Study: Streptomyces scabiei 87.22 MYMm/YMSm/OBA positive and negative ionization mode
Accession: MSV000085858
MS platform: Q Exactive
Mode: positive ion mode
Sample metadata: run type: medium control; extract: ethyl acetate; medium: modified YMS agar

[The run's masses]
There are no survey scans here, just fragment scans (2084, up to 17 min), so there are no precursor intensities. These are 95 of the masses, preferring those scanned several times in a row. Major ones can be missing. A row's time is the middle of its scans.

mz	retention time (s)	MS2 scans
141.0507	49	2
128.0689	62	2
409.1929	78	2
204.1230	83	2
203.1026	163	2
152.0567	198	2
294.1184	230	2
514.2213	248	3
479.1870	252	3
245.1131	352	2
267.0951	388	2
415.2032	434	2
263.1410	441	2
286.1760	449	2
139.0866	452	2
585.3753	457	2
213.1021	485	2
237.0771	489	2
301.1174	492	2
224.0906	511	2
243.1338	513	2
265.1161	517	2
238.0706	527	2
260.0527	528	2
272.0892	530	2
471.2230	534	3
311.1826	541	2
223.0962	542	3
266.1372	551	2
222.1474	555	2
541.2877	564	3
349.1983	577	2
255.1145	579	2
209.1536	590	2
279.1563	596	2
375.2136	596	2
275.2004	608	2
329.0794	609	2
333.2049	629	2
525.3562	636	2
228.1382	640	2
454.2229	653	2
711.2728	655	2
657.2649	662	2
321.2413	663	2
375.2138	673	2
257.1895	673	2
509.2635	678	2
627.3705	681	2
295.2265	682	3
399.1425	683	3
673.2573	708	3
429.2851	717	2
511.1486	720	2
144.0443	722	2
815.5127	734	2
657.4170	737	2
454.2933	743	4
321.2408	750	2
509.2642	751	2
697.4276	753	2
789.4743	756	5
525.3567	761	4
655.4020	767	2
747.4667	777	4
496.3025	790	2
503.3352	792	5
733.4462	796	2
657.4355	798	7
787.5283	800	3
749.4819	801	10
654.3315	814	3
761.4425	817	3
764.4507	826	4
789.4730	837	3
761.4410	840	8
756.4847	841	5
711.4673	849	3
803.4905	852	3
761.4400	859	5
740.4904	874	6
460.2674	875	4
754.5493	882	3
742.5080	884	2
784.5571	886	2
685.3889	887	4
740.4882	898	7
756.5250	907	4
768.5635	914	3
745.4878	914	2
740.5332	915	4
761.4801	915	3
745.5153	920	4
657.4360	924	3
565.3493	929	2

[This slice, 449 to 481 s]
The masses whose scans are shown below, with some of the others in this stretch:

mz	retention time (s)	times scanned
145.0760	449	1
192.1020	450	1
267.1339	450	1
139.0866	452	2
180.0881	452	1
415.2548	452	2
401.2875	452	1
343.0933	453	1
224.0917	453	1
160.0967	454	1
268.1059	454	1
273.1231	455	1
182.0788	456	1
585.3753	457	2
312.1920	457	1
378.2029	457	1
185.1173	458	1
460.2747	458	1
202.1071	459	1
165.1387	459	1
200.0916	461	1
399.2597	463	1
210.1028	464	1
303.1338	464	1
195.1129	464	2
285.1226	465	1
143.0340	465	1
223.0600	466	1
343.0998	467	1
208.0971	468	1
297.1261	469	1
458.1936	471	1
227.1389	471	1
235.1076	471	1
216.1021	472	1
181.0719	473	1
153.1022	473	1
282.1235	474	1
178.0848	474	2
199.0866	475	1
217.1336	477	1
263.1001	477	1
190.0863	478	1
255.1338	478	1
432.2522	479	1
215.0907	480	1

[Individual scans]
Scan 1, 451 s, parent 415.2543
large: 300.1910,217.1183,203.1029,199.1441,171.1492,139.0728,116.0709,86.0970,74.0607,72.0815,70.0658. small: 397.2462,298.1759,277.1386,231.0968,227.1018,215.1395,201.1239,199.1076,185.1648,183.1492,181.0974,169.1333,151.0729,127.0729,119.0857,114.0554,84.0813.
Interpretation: C19H35N4O6+; most likely C19H34N4O6 as [M+H]+. No structure assigned.
Peak formulas, by exact mass:
70.0658: C4H8N+
72.0815: C4H10N+
74.0607: C3H8NO+
86.0970: C5H12N+
116.0709: C5H10NO2+
119.0857: C9H11+
169.1333: C9H17N2O+
171.1492: C9H19N2O+
181.0974: C9H13N2O2+
183.1492: C10H19N2O+
185.1648: C10H21N2O+
199.1076: C9H15N2O3+
199.1441: C10H19N2O2+
201.1239: C9H17N2O3+
203.1029: C8H15N2O4+
215.1395: C10H19N2O3+
217.1183: C9H17N2O4+
298.1759: C14H24N3O4+
397.2462: C19H33N4O5+ (loss of H2O)

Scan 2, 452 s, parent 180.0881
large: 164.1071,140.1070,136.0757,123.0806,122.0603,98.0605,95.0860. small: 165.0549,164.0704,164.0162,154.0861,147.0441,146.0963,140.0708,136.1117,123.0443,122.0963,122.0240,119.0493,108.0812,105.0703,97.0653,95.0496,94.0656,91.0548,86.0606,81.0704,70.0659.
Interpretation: Fragments with one fitting formula: 136.0757 C8H10NO+, 123.0806 C8H11O+, 123.0443 C7H7O2+, 122.0963 C8H12N+, 122.0603 C7H8NO+, 86.0606 C4H8NO+. No formula scored well. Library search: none.

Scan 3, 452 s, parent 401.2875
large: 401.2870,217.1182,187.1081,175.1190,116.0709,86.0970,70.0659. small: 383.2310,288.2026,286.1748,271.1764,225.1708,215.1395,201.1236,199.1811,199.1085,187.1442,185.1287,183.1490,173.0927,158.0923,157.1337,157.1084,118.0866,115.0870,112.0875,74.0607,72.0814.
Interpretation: C18H37N6O4+; most likely C18H36N6O4 as [M+H]+. No structure assigned.
Peak formulas, by exact mass:
70.0659: C4H8N+
72.0814: C4H10N+
74.0607: C3H8NO+
86.0970: C5H12N+
112.0875: C5H10N3+
116.0709: C5H10NO2+
118.0866: C5H12NO2+
157.1084: C6H13N4O+
157.1337: C8H17N2O+
158.0923: C6H12N3O2+
173.0927: C7H13N2O3+
175.1190: C6H15N4O2+
183.1490: C10H19N2O+
185.1287: C9H17N2O2+
187.1081: C8H15N2O3+
199.1085: C9H15N2O3+
199.1811: C11H23N2O+
201.1236: C9H17N2O3+
217.1182: C9H17N2O4+
225.1708: C11H21N4O+
271.1764: C12H23N4O3+
288.2026: C12H26N5O3+
401.2870: C18H37N6O4+ (precursor)

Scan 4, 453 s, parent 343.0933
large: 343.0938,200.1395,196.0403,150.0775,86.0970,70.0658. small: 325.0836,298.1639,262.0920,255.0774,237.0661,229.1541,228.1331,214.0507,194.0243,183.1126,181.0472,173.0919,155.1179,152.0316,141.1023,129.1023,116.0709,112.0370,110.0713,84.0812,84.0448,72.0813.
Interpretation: Mass differences fit H2O to 325.0836, C5H7NO3 to 214.0507. Fragments with one fitting formula: 173.0919 C7H13N2O3+, 150.0775 C6H8N5+, 141.1023 C7H13N2O+, 129.1023 C6H13N2O+, 116.0709 C5H10NO2+, 110.0713 C5H8N3+, 86.0970 C5H12N+, 84.0812 C5H10N+, 84.0448 C4H6NO+, 72.0813 C4H10N+. No formula scored well. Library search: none.

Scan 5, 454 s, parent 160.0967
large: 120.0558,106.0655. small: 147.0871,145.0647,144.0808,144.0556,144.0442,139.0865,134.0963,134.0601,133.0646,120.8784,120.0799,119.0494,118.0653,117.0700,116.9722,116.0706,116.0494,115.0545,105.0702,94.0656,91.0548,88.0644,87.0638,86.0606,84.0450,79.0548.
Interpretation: C7H14NO3+; most likely C7H13NO3 as [M+H]+. No structure assigned. Much of the strong signal is not assigned to this ion.

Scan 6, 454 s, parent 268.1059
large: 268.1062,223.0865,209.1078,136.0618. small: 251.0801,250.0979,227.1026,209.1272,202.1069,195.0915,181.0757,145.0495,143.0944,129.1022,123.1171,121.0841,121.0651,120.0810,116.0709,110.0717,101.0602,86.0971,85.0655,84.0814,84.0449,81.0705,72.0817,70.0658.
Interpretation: Fragments with one fitting formula: 136.0618 C5H6N5+, 120.0810 C8H10N+, 116.0709 C5H10NO2+, 110.0717 C5H8N3+, 84.0814 C5H10N+, 84.0449 C4H6NO+. No formula scored well. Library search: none.

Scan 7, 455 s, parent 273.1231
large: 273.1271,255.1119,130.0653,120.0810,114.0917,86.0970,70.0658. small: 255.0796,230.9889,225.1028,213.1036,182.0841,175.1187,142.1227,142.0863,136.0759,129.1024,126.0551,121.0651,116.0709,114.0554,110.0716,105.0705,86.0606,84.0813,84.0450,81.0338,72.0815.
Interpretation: Mass differences fit H2O to 255.1119, C2H4O2 to 213.1036. Fragments with one fitting formula: 136.0759 C8H10NO+, 130.0653 C9H8N+, 129.1024 C6H13N2O+, 126.0551 C6H8NO2+, 121.0651 C8H9O+, 120.0810 C8H10N+, 116.0709 C5H10NO2+, 114.0917 C6H12NO+, 114.0554 C5H8NO2+, 110.0716 C5H8N3+, 105.0705 C8H9+, 86.0970 C5H12N+, 86.0606 C4H8NO+, 84.0813 C5H10N+, 84.0450 C4H6NO+, 81.0338 C5H5O+. No formula scored well. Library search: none.

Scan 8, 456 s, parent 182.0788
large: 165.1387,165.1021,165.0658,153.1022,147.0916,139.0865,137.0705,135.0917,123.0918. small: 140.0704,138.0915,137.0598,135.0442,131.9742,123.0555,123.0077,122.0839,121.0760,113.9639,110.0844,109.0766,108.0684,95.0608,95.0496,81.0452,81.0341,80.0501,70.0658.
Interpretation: Ion formula probably C7H13NNaO3+. This ion alone may not settle the call. Much of the strong signal is not assigned to this ion.

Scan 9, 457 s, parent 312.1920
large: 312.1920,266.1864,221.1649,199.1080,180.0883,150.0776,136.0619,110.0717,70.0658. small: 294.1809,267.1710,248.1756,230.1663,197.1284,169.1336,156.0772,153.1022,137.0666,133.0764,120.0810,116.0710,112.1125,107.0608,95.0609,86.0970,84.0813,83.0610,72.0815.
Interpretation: Mass differences fit H2O to 294.1809, CH3NO to 267.1710, CH2O2 to 266.1864, CH2O2 + H2O to 248.1756. Fragments with one fitting formula: 169.1336 C9H17N2O+, 156.0772 C6H10N3O2+, 153.1022 C8H13N2O+, 150.0776 C6H8N5+, 136.0619 C5H6N5+, 133.0764 C8H9N2+, 120.0810 C8H10N+, 116.0710 C5H10NO2+, 112.1125 C7H14N+, 110.0717 C5H8N3+, 107.0608 C6H7N2+, 95.0609 C5H7N2+, 86.0970 C5H12N+, 84.0813 C5H10N+, 83.0610 C4H7N2+. No formula scored well. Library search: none.

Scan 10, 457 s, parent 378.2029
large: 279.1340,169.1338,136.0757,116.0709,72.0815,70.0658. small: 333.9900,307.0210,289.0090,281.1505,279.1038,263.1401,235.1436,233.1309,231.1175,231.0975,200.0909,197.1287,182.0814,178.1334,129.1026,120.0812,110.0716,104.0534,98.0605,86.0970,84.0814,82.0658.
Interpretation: Fragments with one fitting formula: 169.1338 C9H17N2O+, 136.0757 C8H10NO+, 116.0709 C5H10NO2+, 86.0970 C5H12N+. No formula scored well. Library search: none.

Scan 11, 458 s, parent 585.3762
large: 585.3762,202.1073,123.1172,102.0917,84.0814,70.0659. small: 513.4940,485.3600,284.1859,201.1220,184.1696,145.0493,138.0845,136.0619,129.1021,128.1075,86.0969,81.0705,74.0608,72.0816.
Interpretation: Fragments with one fitting formula: 136.0619 C5H6N5+, 128.1075 C7H14NO+, 123.1172 C9H15+, 102.0917 C5H12NO+, 86.0969 C5H12N+, 84.0814 C5H10N+. No formula scored well. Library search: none.

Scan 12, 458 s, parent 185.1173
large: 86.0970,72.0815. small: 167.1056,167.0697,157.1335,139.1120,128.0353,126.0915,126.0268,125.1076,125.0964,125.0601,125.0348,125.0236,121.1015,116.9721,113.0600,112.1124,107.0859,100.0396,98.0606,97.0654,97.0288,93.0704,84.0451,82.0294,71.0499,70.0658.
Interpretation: Fragments with one fitting formula: 126.0915 C7H12NO+, 113.0600 C6H9O2+. No formula scored well. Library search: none.

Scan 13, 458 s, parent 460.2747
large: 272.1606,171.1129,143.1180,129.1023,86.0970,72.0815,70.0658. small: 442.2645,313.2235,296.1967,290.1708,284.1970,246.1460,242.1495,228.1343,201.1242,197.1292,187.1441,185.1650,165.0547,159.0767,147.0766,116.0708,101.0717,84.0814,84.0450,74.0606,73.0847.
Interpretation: C20H38N5O7+; most likely C20H37N5O7 as [M+H]+. No structure assigned.
Peak formulas, by exact mass:
70.0658: C4H8N+
72.0815: C4H10N+
74.0606: C3H8NO+
84.0450: C4H6NO+
84.0814: C5H10N+
86.0970: C5H12N+
101.0717: C4H9N2O+
129.1023: C6H13N2O+
143.1180: C7H15N2O+
159.0767: C6H11N2O3+
165.0547: C9H9O3+
171.1129: C8H15N2O2+
185.1650: C10H21N2O+
187.1441: C9H19N2O2+
197.1292: C10H17N2O2+
201.1242: C9H17N2O3+
228.1343: C10H18N3O3+
242.1495: C11H20N3O3+
246.1460: C10H20N3O4+
272.1606: C12H22N3O4+
284.1970: C14H26N3O3+
290.1708: C12H24N3O5+
296.1967: C15H26N3O3+

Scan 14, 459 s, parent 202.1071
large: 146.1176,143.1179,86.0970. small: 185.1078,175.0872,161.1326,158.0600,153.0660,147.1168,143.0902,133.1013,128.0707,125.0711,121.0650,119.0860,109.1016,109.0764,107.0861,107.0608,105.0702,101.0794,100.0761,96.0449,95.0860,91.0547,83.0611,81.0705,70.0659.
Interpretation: Ion formula probably C9H16NO4+. This spectrum alone may not be enough to confirm it.
Peak formulas, by exact mass:
86.0970: C5H12N+
100.0761: C5H10NO+
105.0702: C8H9+
146.1176: C7H16NO2+ (loss of C2O2)

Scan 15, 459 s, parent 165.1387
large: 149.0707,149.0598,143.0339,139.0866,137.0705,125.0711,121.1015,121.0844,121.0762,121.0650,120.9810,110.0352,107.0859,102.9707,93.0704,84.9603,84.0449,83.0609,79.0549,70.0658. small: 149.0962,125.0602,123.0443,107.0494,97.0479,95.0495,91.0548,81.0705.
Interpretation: Ion formula probably C10H17N2+. This spectrum alone may not be enough to confirm it. Much of the strong signal is not assigned to this ion.

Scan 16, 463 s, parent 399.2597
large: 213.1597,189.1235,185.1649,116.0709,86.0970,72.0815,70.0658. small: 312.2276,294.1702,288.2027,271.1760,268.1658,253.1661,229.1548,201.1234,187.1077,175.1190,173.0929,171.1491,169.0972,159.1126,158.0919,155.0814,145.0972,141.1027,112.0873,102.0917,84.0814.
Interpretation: Ion formula probably C19H35N4O5+. This spectrum alone may not be enough to confirm it.
Peak formulas, by exact mass:
70.0658: C4H8N+
72.0815: C4H10N+
86.0970: C5H12N+
116.0709: C5H10NO2+
159.1126: C7H15N2O2+
175.1190: C6H15N4O2+
185.1649: C10H21N2O+
187.1077: C8H15N2O3+
189.1235: C8H17N2O3+
213.1597: C11H21N2O2+
229.1548: C11H21N2O3+
268.1658: C13H22N3O3+

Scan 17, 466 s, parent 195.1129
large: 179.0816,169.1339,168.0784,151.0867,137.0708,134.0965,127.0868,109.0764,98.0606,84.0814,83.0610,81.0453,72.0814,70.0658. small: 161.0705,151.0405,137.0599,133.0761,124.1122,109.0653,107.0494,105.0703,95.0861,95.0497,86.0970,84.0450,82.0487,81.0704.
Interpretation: Ion formula probably C10H15N2O2+. A better scan would help confirm this.
Peak formulas, by exact mass:
70.0658: C4H8N+
72.0814: C4H10N+
81.0453: C4H5N2+
81.0704: C6H9+
83.0610: C4H7N2+
84.0450: C4H6NO+
84.0814: C5H10N+
86.0970: C5H12N+
95.0497: C6H7O+
95.0861: C7H11+
98.0606: C5H8NO+ (loss of C5H7NO)
105.0703: C8H9+ (loss of C2H6N2O2)
107.0494: C7H7O+ (loss of C3H8N2O)
109.0653: C7H9O+ (loss of C3H6N2O)
109.0764: C6H9N2+ (loss of C4H6O2)
124.1122: C8H14N+ (loss of C2HNO2)
127.0868: C6H11N2O+ (loss of C4H4O)
133.0761: C8H9N2+ (loss of C2H6O2)
134.0965: C9H12N+ (loss of CH3NO2)
137.0599: C8H9O2+ (loss of C2H6N2)
137.0708: C7H9N2O+ (loss of C3H6O)
151.0867: C8H11N2O+ (loss of C2H4O)
161.0705: C9H9N2O+
179.0816: C9H11N2O2+ (loss of CH4)

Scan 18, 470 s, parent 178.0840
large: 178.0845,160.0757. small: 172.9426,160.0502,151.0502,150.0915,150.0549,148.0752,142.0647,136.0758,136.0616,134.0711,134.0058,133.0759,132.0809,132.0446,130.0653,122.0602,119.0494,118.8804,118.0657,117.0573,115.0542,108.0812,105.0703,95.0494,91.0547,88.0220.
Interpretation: Composition C8H13NNaO2+; not identified further. This ion alone may not settle the call.

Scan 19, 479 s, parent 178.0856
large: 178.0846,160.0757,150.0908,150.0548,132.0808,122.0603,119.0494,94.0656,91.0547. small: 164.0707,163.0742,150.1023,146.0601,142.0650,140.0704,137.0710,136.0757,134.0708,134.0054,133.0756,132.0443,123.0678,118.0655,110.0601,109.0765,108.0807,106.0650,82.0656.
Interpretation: Mass differences fit H2O to 160.0757, CO to 150.0908, C2H4 to 150.0548, CH2O2 to 132.0808. Fragments with one fitting formula: 150.0548 C8H8NO2+, 140.0704 C7H10NO2+, 137.0710 C7H9N2O+, 136.0757 C8H10NO+, 132.0808 C9H10N+, 122.0603 C7H8NO+, 118.0655 C8H8N+, 110.0601 C6H8NO+, 109.0765 C6H9N2+, 108.0807 C7H10N+, 106.0650 C7H8N+, 94.0656 C6H8N+, 91.0547 C7H7+, 82.0656 C5H8N+. No formula scored well. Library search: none. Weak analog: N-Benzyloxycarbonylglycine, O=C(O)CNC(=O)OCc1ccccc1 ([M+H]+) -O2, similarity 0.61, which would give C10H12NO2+.

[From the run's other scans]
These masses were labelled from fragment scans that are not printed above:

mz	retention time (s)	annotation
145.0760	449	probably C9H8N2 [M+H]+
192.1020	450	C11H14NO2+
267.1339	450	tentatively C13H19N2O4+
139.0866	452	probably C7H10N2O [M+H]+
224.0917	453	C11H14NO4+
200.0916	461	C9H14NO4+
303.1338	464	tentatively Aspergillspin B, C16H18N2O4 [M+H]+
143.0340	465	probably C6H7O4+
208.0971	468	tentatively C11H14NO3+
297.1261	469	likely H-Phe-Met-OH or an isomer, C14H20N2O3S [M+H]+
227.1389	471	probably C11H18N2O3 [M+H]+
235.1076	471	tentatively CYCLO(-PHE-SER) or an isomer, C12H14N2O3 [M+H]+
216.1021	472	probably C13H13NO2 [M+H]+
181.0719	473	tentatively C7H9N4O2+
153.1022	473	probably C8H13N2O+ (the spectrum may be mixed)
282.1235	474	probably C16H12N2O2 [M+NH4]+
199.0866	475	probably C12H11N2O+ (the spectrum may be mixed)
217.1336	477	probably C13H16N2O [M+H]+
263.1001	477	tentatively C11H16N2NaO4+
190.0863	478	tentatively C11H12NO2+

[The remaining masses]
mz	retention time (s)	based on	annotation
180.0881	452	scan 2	not assigned
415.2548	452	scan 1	probably C19H34N4O6 [M+H]+
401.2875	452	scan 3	probably C18H36N6O4 [M+H]+
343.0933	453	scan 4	not assigned
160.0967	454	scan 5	probably C7H13NO3 [M+H]+ (the spectrum may be mixed)
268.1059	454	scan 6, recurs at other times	not assigned (perhaps background, or a peak's tail)
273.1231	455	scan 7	not assigned
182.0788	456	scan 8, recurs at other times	tentatively C7H13NNaO3+ (the spectrum may be mixed) (perhaps background, or a peak's tail)
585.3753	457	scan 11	not assigned
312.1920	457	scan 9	not assigned
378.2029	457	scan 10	not assigned
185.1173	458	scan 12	not assigned
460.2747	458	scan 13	probably C20H37N5O7 [M+H]+
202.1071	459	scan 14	tentatively C9H16NO4+
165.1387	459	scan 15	tentatively C10H17N2+ (the spectrum may be mixed)
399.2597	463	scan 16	tentatively C19H35N4O5+
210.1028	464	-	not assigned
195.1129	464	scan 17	tentatively C10H15N2O2+
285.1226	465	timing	probably [M+H-H2O]+ of the molecule that gives 303.1338 (tentatively Aspergillspin B)
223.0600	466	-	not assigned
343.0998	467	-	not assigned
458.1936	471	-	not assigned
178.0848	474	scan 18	probably C8H13NNaO2+
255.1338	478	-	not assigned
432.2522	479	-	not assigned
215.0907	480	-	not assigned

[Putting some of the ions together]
- At 464 s, 2 masses probably come from one molecule, tentatively Aspergillspin B (C16H18N2O4): 303.1338 [M+H]+ and 285.1226 [M+H-H2O]+.